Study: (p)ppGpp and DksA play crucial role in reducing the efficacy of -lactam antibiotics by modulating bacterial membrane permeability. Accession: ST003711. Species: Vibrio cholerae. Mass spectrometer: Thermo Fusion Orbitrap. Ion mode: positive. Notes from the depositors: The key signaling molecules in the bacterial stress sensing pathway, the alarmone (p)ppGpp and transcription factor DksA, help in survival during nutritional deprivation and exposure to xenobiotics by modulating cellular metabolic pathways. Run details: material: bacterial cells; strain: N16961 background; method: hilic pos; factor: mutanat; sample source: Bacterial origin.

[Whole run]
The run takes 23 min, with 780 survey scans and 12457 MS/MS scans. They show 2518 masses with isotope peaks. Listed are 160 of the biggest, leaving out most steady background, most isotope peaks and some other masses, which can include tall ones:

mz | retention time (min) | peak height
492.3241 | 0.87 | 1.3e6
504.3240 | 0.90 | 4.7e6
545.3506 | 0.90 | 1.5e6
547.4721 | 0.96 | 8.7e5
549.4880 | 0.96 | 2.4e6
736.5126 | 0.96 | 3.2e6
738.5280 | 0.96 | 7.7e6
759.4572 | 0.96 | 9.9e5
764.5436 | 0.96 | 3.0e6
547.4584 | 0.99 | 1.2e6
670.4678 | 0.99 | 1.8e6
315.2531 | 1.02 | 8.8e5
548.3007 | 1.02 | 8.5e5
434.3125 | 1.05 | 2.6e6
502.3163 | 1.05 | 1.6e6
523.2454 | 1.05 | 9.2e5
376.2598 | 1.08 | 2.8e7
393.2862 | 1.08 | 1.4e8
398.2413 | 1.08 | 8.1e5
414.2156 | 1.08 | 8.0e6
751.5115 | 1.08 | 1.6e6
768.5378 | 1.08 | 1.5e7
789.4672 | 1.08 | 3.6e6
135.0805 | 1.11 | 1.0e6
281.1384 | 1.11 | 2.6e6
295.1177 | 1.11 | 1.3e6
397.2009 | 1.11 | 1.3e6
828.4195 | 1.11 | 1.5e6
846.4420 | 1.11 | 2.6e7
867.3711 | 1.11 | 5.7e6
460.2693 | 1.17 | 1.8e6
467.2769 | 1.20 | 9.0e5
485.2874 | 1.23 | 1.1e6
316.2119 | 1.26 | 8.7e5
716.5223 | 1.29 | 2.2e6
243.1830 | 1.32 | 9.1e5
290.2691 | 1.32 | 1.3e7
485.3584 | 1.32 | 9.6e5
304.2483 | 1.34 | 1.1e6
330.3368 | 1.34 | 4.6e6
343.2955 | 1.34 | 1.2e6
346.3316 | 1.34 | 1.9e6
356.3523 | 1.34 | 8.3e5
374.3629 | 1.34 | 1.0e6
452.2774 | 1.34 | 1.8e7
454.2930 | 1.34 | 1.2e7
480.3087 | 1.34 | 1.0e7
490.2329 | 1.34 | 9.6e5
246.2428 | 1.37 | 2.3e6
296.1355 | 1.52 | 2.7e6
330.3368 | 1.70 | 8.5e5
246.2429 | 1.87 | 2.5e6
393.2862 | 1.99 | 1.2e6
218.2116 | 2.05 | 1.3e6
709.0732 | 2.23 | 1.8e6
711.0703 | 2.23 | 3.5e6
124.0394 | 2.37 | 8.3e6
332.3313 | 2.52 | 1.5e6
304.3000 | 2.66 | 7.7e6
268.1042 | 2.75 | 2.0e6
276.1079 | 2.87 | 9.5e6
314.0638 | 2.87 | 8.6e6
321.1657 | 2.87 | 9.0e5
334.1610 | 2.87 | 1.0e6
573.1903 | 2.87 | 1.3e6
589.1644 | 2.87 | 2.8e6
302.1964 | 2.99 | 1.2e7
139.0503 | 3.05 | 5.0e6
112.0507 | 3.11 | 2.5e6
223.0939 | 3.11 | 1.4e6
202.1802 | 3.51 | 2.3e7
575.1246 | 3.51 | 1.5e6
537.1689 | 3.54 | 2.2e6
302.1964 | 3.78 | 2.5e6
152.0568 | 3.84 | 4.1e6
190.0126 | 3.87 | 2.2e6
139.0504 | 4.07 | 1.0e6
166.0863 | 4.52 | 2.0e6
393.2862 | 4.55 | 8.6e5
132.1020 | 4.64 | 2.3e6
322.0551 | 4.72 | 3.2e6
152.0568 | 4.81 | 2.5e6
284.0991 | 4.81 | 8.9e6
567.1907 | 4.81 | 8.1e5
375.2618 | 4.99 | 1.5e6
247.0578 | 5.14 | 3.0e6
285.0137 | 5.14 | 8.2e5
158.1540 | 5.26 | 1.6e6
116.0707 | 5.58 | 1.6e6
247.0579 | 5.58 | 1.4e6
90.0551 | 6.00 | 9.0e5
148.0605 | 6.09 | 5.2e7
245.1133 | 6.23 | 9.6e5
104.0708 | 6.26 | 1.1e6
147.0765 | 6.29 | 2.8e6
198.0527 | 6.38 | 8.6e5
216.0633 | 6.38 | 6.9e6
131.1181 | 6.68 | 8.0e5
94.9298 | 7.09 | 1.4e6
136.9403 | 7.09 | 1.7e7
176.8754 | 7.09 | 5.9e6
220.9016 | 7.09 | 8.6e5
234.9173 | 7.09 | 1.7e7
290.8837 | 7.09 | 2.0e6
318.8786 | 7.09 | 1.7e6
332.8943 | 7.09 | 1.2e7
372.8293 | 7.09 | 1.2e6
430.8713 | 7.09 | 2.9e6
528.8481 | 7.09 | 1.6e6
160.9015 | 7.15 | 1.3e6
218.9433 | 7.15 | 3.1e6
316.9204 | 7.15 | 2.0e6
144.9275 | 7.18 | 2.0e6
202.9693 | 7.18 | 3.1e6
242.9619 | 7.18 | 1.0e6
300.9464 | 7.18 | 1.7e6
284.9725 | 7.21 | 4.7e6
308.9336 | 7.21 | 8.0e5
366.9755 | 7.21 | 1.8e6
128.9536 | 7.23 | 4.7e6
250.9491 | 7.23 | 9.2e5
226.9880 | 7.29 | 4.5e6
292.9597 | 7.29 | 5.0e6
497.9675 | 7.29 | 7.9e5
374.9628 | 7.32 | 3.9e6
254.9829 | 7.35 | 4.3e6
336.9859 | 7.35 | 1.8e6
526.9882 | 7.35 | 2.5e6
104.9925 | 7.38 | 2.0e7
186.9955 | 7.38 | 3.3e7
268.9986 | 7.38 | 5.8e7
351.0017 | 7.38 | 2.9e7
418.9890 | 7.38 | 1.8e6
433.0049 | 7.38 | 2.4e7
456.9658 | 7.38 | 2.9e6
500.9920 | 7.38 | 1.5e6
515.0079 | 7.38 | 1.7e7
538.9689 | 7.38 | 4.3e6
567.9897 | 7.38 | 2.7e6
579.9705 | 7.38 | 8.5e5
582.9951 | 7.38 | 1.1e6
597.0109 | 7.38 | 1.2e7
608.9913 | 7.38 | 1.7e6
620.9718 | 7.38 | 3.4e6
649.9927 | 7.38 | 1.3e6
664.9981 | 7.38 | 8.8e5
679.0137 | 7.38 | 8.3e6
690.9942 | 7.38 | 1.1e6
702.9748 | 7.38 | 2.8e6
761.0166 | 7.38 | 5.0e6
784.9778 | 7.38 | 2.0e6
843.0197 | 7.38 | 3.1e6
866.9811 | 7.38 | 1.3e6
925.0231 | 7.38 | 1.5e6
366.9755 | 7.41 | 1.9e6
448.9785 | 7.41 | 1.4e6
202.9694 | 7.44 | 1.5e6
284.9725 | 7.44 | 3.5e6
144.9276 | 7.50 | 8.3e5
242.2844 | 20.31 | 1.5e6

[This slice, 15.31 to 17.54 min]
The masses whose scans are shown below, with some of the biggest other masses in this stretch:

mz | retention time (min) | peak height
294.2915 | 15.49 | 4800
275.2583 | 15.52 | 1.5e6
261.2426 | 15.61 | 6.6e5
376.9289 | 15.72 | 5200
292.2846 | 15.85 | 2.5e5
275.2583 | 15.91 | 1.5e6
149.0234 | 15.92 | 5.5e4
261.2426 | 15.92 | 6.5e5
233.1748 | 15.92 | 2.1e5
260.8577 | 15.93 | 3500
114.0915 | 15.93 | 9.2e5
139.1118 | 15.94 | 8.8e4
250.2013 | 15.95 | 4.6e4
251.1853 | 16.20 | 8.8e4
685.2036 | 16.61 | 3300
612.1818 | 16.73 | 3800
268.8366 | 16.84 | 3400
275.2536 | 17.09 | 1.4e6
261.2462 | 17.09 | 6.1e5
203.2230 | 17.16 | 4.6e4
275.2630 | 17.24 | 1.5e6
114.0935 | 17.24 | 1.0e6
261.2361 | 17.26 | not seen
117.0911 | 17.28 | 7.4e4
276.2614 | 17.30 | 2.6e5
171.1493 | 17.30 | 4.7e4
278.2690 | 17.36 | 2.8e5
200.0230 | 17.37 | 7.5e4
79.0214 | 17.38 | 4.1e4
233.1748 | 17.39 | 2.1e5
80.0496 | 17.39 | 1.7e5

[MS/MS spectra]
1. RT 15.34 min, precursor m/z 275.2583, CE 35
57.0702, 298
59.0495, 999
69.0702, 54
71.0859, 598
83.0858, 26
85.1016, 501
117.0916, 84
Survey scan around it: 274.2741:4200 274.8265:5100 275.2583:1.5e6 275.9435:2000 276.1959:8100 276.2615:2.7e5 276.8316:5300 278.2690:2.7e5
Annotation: Ion C16H35O3+, likely [M+H]+ of C16H34O3; structure open. Confidence 0.99.
Chance of each structure for C16H34O3 [M+H]+: 1-(1-decoxypropan-2-yloxy)propan-2-ol, CCCCCCCCCCOCC(C)OCC(C)O, p=11%; CC(C)CCCC(C)CCOCC(C)OCC(C)O (in silico), p=8%; not listed, p=81%
Annotated peaks: 57.0702: C4H9+; 59.0495: C3H7O+; 69.0702: C5H9+; 71.0859: C5H11+; 85.1016: C6H13+; 117.0916: C6H13O2+

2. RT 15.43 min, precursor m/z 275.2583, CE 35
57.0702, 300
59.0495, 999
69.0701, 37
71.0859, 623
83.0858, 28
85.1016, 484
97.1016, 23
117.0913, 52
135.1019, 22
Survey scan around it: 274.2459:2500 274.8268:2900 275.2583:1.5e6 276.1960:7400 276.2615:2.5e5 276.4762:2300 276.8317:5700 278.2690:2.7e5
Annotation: Ion C16H35O3+, likely [M+H]+ of C16H34O3; structure open. Confidence 0.99.
Chance of each structure for C16H34O3 [M+H]+: 1-(1-decoxypropan-2-yloxy)propan-2-ol, CCCCCCCCCCOCC(C)OCC(C)O, p=11%; CC(C)CCCC(C)CCOCC(C)OCC(C)O (in silico), p=8%; not listed, p=81%
Annotated peaks: 57.0702: C4H9+; 59.0495: C3H7O+; 71.0859: C5H11+; 85.1016: C6H13+; 117.0913: C6H13O2+

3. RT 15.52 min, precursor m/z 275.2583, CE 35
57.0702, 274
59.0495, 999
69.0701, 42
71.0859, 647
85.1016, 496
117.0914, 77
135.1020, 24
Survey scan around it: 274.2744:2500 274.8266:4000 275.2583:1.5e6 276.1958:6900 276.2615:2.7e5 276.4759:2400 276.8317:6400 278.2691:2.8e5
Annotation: Ion C16H35O3+, likely [M+H]+ of C16H34O3; structure open. Confidence 0.99.
Chance of each structure for C16H34O3 [M+H]+: 1-(1-decoxypropan-2-yloxy)propan-2-ol, CCCCCCCCCCOCC(C)OCC(C)O, p=11%; CC(C)CCCC(C)CCOCC(C)OCC(C)O (in silico), p=8%; not listed, p=81%
Annotated peaks: 57.0702: C4H9+; 59.0495: C3H7O+; 69.0701: C5H9+; 71.0859: C5H11+; 85.1016: C6H13+; 117.0914: C6H13O2+

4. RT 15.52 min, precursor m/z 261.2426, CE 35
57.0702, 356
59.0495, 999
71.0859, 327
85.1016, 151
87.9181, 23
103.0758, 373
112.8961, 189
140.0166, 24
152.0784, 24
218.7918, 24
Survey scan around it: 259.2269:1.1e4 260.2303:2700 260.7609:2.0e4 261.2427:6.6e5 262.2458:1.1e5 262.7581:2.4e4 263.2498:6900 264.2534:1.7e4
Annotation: Ion C15H33O3+, likely [M+H]+ of C15H32O3; structure open. Confidence 0.97. Class: Organooxygen compounds.
Chance of each structure for C15H32O3 [M+H]+: 1-[2-(2-methoxyethoxy)ethoxy]decane, CCCCCCCCCCOCCOCCOC, p=45%; not listed, p=55%
Annotated peaks: 57.0702: C4H9+; 59.0495: C3H7O+; 71.0859: C5H11+; 85.1016: C6H13+; 103.0758: C5H11O2+

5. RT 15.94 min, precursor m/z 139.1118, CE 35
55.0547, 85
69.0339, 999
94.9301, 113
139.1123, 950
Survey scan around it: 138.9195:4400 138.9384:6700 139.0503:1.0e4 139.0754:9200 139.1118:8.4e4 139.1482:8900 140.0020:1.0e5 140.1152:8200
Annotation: Ion formula C9H15O+; adduct and structure open. Confidence 1.00.
Annotated peaks: 55.0547: C4H7+ (loss of C5H8O); 69.0339: C4H5O+ (loss of C5H10); 139.1123: precursor

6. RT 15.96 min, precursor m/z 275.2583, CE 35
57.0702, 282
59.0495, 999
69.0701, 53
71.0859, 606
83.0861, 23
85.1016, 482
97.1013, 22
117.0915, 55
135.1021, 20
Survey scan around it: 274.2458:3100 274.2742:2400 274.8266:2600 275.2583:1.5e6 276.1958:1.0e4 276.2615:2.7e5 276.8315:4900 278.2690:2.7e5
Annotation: Ion C16H35O3+, likely [M+H]+ of C16H34O3; structure open. Confidence 0.99.
Chance of each structure for C16H34O3 [M+H]+: 1-(1-decoxypropan-2-yloxy)propan-2-ol, CCCCCCCCCCOCC(C)OCC(C)O, p=11%; CC(C)CCCC(C)CCOCC(C)OCC(C)O (in silico), p=8%; not listed, p=81%
Annotated peaks: 57.0702: C4H9+; 59.0495: C3H7O+; 69.0701: C5H9+; 71.0859: C5H11+; 85.1016: C6H13+; 117.0915: C6H13O2+

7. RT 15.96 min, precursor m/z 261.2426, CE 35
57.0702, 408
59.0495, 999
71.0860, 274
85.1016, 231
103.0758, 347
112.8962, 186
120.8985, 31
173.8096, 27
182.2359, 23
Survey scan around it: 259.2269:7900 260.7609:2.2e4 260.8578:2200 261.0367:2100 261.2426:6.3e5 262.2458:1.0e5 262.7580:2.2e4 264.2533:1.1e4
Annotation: Ion C15H33O3+, likely [M+H]+ of C15H32O3; structure open. Confidence 0.97.
Chance of each structure for C15H32O3 [M+H]+: 1-[2-(2-methoxyethoxy)ethoxy]decane, CCCCCCCCCCOCCOCCOC, p=45%; not listed, p=55%
Annotated peaks: 57.0702: C4H9+; 59.0495: C3H7O+; 71.0860: C5H11+; 85.1016: C6H13+; 103.0758: C5H11O2+

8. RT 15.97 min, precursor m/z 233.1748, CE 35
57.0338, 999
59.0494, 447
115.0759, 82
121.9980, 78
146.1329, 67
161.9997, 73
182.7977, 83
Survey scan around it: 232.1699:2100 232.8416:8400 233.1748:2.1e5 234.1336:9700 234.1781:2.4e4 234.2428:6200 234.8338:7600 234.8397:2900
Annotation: Ion formula C12H25O4+; adduct and structure open. Confidence 0.98.
Chance of each structure: C=CCOCC(C)OCC(C)OCC(C)O as [M+H]+, p=5%; Tetrapropylene glycol, CC(O)COC(C)COC(C)COC(C)CO as [M+H-H2O]+, p=5%; not listed, p=90%
Annotated peaks: 57.0338: C3H5O+; 59.0494: C3H7O+; 115.0759: C6H11O2+

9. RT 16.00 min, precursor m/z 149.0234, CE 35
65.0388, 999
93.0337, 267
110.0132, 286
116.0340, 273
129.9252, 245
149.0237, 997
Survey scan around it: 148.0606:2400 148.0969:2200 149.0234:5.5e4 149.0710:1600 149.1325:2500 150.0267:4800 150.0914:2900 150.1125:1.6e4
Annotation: Ion formula C8H5O3+; adduct and structure open. Confidence 1.00.
Annotated peaks: 65.0388: C5H5+ (loss of C3O3); 93.0337: C6H5O+ (loss of C2O2); 149.0237: precursor

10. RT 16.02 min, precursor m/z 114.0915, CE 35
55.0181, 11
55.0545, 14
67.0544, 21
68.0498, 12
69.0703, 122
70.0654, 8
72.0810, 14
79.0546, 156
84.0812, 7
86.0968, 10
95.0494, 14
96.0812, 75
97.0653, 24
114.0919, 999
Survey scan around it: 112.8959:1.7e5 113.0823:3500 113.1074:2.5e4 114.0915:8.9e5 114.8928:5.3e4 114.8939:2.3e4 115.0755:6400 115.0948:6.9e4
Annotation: Ion formula C6H12NO+; adduct and structure open. Confidence 1.00.
Annotated peaks: 55.0181: C3H3O+ (loss of C3H9N); 55.0545: C4H7+ (loss of C2H5NO); 67.0544: C5H7+ (loss of CH5NO); 68.0498: C4H6N+ (loss of C2H6O); 69.0703: C5H9+ (loss of CH3NO); 70.0654: C4H8N+ (loss of C2H4O); 72.0810: C4H10N+ (loss of C2H2O); 79.0546: C6H7+ (loss of H2O + NH3); 84.0812: C5H10N+ (loss of CH2O); 86.0968: C5H12N+ (loss of CO); 96.0812: C6H10N+ (loss of H2O); 97.0653: C6H9O+ (loss of NH3); 114.0919: precursor

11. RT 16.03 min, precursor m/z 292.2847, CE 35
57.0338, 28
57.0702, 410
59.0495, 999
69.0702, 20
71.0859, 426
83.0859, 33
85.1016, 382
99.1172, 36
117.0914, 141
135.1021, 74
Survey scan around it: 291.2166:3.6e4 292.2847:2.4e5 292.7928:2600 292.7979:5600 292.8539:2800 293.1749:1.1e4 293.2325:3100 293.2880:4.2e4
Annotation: Ion C16H38NO3+, likely [M+NH4]+ of C16H34O3; structure open. Confidence 0.95.
Annotated peaks: 57.0702: C4H9+; 59.0495: C3H7O+; 71.0859: C5H11+; 85.1016: C6H13+; 117.0914: C6H13O2+; 135.1021: C6H15O3+

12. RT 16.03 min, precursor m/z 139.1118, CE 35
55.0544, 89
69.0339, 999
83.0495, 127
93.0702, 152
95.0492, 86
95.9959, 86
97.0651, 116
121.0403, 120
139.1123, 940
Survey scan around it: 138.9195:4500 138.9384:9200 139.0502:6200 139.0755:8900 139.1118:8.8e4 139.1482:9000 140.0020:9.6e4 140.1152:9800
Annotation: Ion formula C9H15O+; adduct and structure open. Confidence 0.99.
Annotated peaks: 55.0544: C4H7+ (loss of C5H8O); 69.0339: C4H5O+ (loss of C5H10); 83.0495: C5H7O+ (loss of C4H8); 93.0702: C7H9+ (loss of C2H6O); 95.0492: C6H7O+ (loss of C3H8); 97.0651: C6H9O+ (loss of C3H6); 139.1123: precursor

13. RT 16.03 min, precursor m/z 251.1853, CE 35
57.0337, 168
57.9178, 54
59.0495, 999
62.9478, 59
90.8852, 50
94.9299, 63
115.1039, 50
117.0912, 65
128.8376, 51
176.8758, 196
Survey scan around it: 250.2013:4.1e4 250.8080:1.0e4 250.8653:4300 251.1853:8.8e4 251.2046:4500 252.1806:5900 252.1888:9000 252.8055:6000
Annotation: Ion formula C12H27O5+; adduct and structure open. Another ion of the same compound would help confirm this. Confidence 0.96.
Annotated peaks: 57.0337: C3H5O+; 59.0495: C3H7O+; 117.0912: C6H13O2+

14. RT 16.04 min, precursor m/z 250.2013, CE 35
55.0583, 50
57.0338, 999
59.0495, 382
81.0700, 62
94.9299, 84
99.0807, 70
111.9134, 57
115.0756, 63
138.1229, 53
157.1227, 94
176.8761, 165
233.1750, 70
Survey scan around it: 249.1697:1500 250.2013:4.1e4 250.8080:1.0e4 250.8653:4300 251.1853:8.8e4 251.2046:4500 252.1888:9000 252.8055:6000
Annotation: Ion formula probably C12H28NO4+. Confidence 0.67.
Chance of each structure for C12H24O4 [M+NH4]+: C=CCOCC(C)OCC(C)OCC(C)O, p=31%; 2-[2-(2-prop-2-enoxypropoxy)propoxy]propan-1-ol, C=CCOC(C)COC(C)COC(C)CO, p=5%; not listed, p=64%
Annotated peaks: 57.0338: C3H5O+; 59.0495: C3H7O+; 81.0700: C6H9+; 99.0807: C6H11O+; 115.0756: C6H11O2+; 157.1227: C9H17O2+; 233.1750: C12H25O4+ (loss of NH3)

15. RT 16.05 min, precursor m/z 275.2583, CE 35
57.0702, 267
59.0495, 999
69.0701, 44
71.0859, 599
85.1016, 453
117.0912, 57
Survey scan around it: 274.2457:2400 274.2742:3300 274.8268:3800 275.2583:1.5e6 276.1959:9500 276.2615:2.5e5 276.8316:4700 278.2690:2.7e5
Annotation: Ion C16H35O3+, likely [M+H]+ of C16H34O3; structure open. Confidence 0.99.
Chance of each structure for C16H34O3 [M+H]+: 1-(1-decoxypropan-2-yloxy)propan-2-ol, CCCCCCCCCCOCC(C)OCC(C)O, p=11%; CC(C)CCCC(C)CCOCC(C)OCC(C)O (in silico), p=8%; not listed, p=81%
Annotated peaks: 57.0702: C4H9+; 59.0495: C3H7O+; 69.0701: C5H9+; 71.0859: C5H11+; 85.1016: C6H13+; 117.0912: C6H13O2+

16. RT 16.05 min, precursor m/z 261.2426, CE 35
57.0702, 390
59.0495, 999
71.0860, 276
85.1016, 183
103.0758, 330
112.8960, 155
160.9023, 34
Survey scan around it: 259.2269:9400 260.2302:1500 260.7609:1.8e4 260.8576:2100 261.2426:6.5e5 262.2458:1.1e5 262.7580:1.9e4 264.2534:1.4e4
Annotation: Ion C15H33O3+, likely [M+H]+ of C15H32O3; structure open. Confidence 0.97. Class: Organooxygen compounds.
Chance of each structure for C15H32O3 [M+H]+: 1-[2-(2-methoxyethoxy)ethoxy]decane, CCCCCCCCCCOCCOCCOC, p=45%; not listed, p=55%
Annotated peaks: 57.0702: C4H9+; 59.0495: C3H7O+; 71.0860: C5H11+; 85.1016: C6H13+; 103.0758: C5H11O2+

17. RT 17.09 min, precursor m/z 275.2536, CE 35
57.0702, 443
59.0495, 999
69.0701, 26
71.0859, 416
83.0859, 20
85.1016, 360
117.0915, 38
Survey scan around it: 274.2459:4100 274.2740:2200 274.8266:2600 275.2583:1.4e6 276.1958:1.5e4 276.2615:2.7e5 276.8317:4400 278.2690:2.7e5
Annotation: No annotation.

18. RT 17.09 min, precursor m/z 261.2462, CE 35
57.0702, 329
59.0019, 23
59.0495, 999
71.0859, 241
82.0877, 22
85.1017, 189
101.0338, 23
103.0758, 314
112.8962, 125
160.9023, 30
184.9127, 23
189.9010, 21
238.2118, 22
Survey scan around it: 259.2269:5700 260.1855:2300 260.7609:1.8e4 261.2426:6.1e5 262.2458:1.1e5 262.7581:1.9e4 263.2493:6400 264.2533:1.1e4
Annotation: Not annotated.

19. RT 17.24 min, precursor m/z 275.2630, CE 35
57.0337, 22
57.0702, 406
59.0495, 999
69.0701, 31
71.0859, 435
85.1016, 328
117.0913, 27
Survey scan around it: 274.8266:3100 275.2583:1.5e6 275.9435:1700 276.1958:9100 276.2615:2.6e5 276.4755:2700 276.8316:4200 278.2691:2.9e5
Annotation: Unassigned.

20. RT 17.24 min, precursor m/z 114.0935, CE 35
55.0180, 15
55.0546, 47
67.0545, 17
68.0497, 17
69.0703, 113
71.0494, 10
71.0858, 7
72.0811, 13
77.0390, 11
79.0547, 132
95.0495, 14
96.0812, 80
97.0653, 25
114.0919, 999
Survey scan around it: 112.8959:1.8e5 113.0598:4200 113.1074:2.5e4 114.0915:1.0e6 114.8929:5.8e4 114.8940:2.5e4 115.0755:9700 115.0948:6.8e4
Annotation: Ion C6H12NO+, likely [M+H]+ of C6H11NO; structure open. Confidence 0.84.
Annotated peaks: 55.0180: C3H3O+ (loss of C3H9N); 55.0546: C4H7+ (loss of C2H5NO); 67.0545: C5H7+ (loss of CH5NO); 68.0497: C4H6N+ (loss of C2H6O); 69.0703: C5H9+ (loss of CH3NO); 71.0494: C4H7O+ (loss of C2H5N); 71.0858: C5H11+ (loss of HNCO); 72.0811: C4H10N+ (loss of C2H2O); 79.0547: C6H7+ (loss of H2O + NH3); 96.0812: C6H10N+ (loss of H2O); 97.0653: C6H9O+ (loss of NH3); 114.0919: precursor

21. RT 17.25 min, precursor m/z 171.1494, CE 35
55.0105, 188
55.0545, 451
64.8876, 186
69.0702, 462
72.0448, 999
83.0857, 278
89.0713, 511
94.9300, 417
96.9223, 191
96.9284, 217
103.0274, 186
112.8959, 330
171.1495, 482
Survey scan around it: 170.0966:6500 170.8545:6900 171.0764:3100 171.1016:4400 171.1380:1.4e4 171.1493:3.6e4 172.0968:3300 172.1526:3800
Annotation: [M+H]+ of C9H18N2O; best candidate, uncertain: 3-Cyclohexyl-1,1-dimethylurea, CN(C)C(=O)NC1CCCCC1. Confidence 0.58.
Chance of each structure for C9H18N2O [M+H]+: 3-Cyclohexyl-1,1-dimethylurea, CN(C)C(=O)NC1CCCCC1, p=58%; N,N,4,4,6-pentamethyl-5,6-dihydro-1,3-oxazin-2-amine, CC1CC(C)(C)N=C(N(C)C)O1, p=5%; not listed, p=37%
Annotated peaks: 55.0545: C4H7+; 69.0702: C5H9+; 72.0448: C3H6NO+ (loss of C6H13N); 83.0857: C6H11+ (loss of C3H8N2O); 89.0713: C3H9N2O+ (loss of C6H10); 171.1495: precursor

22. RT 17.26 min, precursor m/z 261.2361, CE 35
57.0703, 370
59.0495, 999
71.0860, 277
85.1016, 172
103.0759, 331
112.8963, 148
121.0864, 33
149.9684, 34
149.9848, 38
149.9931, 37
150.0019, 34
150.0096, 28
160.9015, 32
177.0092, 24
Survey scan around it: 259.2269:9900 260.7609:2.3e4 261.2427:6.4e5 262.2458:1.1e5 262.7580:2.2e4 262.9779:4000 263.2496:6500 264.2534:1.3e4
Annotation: No confident match or formula.

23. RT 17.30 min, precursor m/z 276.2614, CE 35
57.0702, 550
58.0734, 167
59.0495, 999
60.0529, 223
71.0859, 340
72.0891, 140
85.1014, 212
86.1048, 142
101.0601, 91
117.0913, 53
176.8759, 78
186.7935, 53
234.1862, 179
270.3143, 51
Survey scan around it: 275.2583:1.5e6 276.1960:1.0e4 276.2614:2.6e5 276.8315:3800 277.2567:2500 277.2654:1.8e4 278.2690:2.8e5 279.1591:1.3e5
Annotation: Ion C16H35O3+, likely [M+H]+ of C16H34O3; structure open. The selected precursor is its M+1 isotope peak. Confidence 0.92.

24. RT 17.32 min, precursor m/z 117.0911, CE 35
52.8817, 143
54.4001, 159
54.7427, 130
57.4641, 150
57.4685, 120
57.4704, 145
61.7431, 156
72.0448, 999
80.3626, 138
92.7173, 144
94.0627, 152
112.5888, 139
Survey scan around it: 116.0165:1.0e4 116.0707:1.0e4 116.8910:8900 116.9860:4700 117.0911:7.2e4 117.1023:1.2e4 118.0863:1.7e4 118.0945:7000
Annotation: Ion formula C6H13O2+; adduct and structure open. This scan alone may not settle the call. Some main peaks are unassigned, so the spectrum may be mixed.

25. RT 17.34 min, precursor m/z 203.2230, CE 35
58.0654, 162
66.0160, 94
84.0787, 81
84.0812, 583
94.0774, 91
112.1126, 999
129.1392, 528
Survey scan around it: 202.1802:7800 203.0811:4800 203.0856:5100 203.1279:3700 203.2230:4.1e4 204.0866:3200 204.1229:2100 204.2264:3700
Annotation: Ion C10H27N4+, likely [M+H]+ of C10H26N4; structure open. Confidence 1.00.
Annotated peaks: 58.0654: C3H8N+; 84.0812: C5H10N+; 129.1392: C7H17N2+ (loss of C3H10N2)

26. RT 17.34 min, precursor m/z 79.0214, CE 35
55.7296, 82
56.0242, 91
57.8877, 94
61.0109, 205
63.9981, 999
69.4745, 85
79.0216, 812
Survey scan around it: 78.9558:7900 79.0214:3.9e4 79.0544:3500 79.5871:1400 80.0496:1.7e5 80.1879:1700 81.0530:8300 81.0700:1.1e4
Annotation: Likely Dimethyl sulfoxide, C[S+](C)[O-] (C2H6OS, [M+H]+). Confidence 0.89. Class: Sulfoxides.
Chance of each structure for C2H6OS [M+H]+: Dimethyl sulfoxide, C[S+](C)[O-], p=89%; 2-Mercaptoethanol, OCCS, p=4%; not listed, p=7%
Annotated peaks: 61.0109: C2H5S+ (loss of H2O); 79.0216: precursor

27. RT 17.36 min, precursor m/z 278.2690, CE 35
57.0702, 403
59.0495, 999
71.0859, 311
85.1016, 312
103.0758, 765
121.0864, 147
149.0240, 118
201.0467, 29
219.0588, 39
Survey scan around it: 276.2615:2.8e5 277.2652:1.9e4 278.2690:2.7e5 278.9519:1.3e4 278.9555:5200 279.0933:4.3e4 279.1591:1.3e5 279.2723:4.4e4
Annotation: [M+NH4]+ of C15H32O3; a weak lead is 1-[2-(2-methoxyethoxy)ethoxy]decane, CCCCCCCCCCOCCOCCOC or something close to it. Confidence 0.52. Class: Organooxygen compounds.
Annotated peaks: 57.0702: C4H9+; 59.0495: C3H7O+; 71.0859: C5H11+; 85.1016: C6H13+; 103.0758: C5H11O2+; 121.0864: C5H13O3+

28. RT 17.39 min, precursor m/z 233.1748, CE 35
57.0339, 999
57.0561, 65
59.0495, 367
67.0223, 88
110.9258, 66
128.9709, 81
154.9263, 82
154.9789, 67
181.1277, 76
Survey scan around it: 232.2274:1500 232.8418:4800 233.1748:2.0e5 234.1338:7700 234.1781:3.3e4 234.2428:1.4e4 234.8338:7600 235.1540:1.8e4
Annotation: Ion formula probably C12H25O4+. Confidence 0.82.
Chance of each structure for C12H24O4 [M+H]+: CC=COC(C)COCC(C)OCC(C)O (in silico), p=5%; CC=COCC(C)OCC(C)OCC(C)O, p=5%; not listed, p=90%
Annotated peaks: 57.0339: C3H5O+; 59.0495: C3H7O+

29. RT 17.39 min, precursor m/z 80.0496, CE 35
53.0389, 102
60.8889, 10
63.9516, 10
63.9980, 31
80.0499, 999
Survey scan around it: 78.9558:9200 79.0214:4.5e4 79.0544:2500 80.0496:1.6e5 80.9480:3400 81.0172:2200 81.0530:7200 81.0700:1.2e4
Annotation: Ion formula probably C5H6N+. Confidence 0.80.
Annotated peaks: 53.0389: C4H5+ (loss of HCN); 80.0499: precursor

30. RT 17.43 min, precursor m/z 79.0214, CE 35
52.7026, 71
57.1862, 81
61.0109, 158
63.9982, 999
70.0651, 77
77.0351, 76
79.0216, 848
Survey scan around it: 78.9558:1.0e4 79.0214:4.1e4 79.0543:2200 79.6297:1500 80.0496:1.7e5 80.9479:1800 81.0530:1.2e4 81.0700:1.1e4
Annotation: Likely Dimethyl sulfoxide, C[S+](C)[O-] or a close isomer (C2H6OS, [M+H]+). Confidence 0.84. Class: Sulfoxides.
Chance of each structure for C2H6OS [M+H]+: Dimethyl sulfoxide, C[S+](C)[O-], p=39%; 2-Mercaptoethanol, OCCS, p=10%; 1-sulfanylethanol, CC(O)S, p=4%; not listed, p=47%
Annotated peaks: 61.0109: C2H5S+ (loss of H2O); 79.0216: precursor

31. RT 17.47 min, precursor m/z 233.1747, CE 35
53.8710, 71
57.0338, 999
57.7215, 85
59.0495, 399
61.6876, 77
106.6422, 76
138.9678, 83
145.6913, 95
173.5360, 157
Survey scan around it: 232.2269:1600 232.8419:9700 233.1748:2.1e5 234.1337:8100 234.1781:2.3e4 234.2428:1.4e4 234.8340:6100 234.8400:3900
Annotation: Ion formula C12H25O4+; adduct and structure open. Confidence 0.97.
Chance of each structure: Tetrapropylene glycol, CC(O)COC(C)COC(C)COC(C)CO as [M+H-H2O]+, p=5%; 3-[3-(3-prop-2-enoxypropoxy)propoxy]propan-1-ol, C=CCOCCCOCCCOCCCO as [M+H]+, p=5%; CC=COC(C)COCC(C)OCC(C)O as [M+H]+ (in silico), p=3%; not listed, p=87%
Annotated peaks: 57.0338: C3H5O+; 59.0495: C3H7O+

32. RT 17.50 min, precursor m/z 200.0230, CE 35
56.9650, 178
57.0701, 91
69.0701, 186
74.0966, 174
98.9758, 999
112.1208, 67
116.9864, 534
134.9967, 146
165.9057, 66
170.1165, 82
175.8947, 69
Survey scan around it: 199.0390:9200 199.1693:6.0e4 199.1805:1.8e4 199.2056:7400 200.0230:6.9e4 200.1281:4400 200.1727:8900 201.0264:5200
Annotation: Likely inorganic or metal-containing ion. Confidence 0.80.

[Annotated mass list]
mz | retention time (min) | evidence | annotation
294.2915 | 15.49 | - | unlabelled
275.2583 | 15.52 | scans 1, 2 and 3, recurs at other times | probably C16H34O3 [M+H]+ (perhaps background, or a peak's tail)
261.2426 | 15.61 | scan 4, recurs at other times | probably C15H32O3 [M+H]+ (perhaps background, or a peak's tail)
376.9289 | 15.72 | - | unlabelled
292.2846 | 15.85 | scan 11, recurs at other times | probably C16H34O3 [M+NH4]+ (perhaps background, or a peak's tail)
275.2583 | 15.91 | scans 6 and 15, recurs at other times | probably C16H34O3 [M+H]+ (perhaps background, or a peak's tail)
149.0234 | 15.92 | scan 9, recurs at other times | C8H5O3+ (perhaps background, or a peak's tail)
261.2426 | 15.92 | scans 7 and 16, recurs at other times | probably C15H32O3 [M+H]+ (perhaps background, or a peak's tail)
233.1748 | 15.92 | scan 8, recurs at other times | C12H25O4+ (perhaps background, or a peak's tail)
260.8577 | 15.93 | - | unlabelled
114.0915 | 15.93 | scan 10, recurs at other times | C6H12NO+ (perhaps background, or a peak's tail)
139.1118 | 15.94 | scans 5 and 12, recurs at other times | C9H15O+ (perhaps background, or a peak's tail)
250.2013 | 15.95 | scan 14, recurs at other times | tentatively C12H28NO4+ (perhaps background, or a peak's tail)
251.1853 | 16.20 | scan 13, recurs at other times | probably C12H27O5+ (perhaps background, or a peak's tail)
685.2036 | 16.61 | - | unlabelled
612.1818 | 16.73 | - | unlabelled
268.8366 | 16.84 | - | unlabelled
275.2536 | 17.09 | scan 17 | unlabelled
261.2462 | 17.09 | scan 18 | unlabelled
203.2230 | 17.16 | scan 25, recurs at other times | probably C10H26N4 [M+H]+ (perhaps background, or a peak's tail)
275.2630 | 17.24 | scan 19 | unlabelled
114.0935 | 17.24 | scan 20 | probably C6H11NO [M+H]+
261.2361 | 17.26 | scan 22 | unlabelled
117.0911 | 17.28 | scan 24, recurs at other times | probably C6H13O2+ (the spectrum may be mixed) (perhaps background, or a peak's tail)
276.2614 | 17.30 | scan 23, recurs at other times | perhaps an isotope peak of C16H35O3+ (perhaps background, or a peak's tail)
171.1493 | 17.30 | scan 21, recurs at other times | tentatively 3-Cyclohexyl-1,1-dimethylurea, C9H18N2O [M+H]+ (perhaps background, or a peak's tail)
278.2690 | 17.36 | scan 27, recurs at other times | tentatively 1-[2-(2-methoxyethoxy)ethoxy]decane or an isomer, C15H32O3 [M+NH4]+, usually a lab contaminant (perhaps background, or a peak's tail)
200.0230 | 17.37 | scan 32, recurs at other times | probably an inorganic or metal-containing ion (perhaps background, or a peak's tail)
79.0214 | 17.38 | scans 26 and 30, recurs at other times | likely Dimethyl sulfoxide, C2H6OS [M+H]+, usually a lab contaminant (perhaps background, or a peak's tail)
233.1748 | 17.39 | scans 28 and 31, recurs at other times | tentatively C12H25O4+ (perhaps background, or a peak's tail)
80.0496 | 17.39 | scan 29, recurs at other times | tentatively C5H6N+ (perhaps background, or a peak's tail)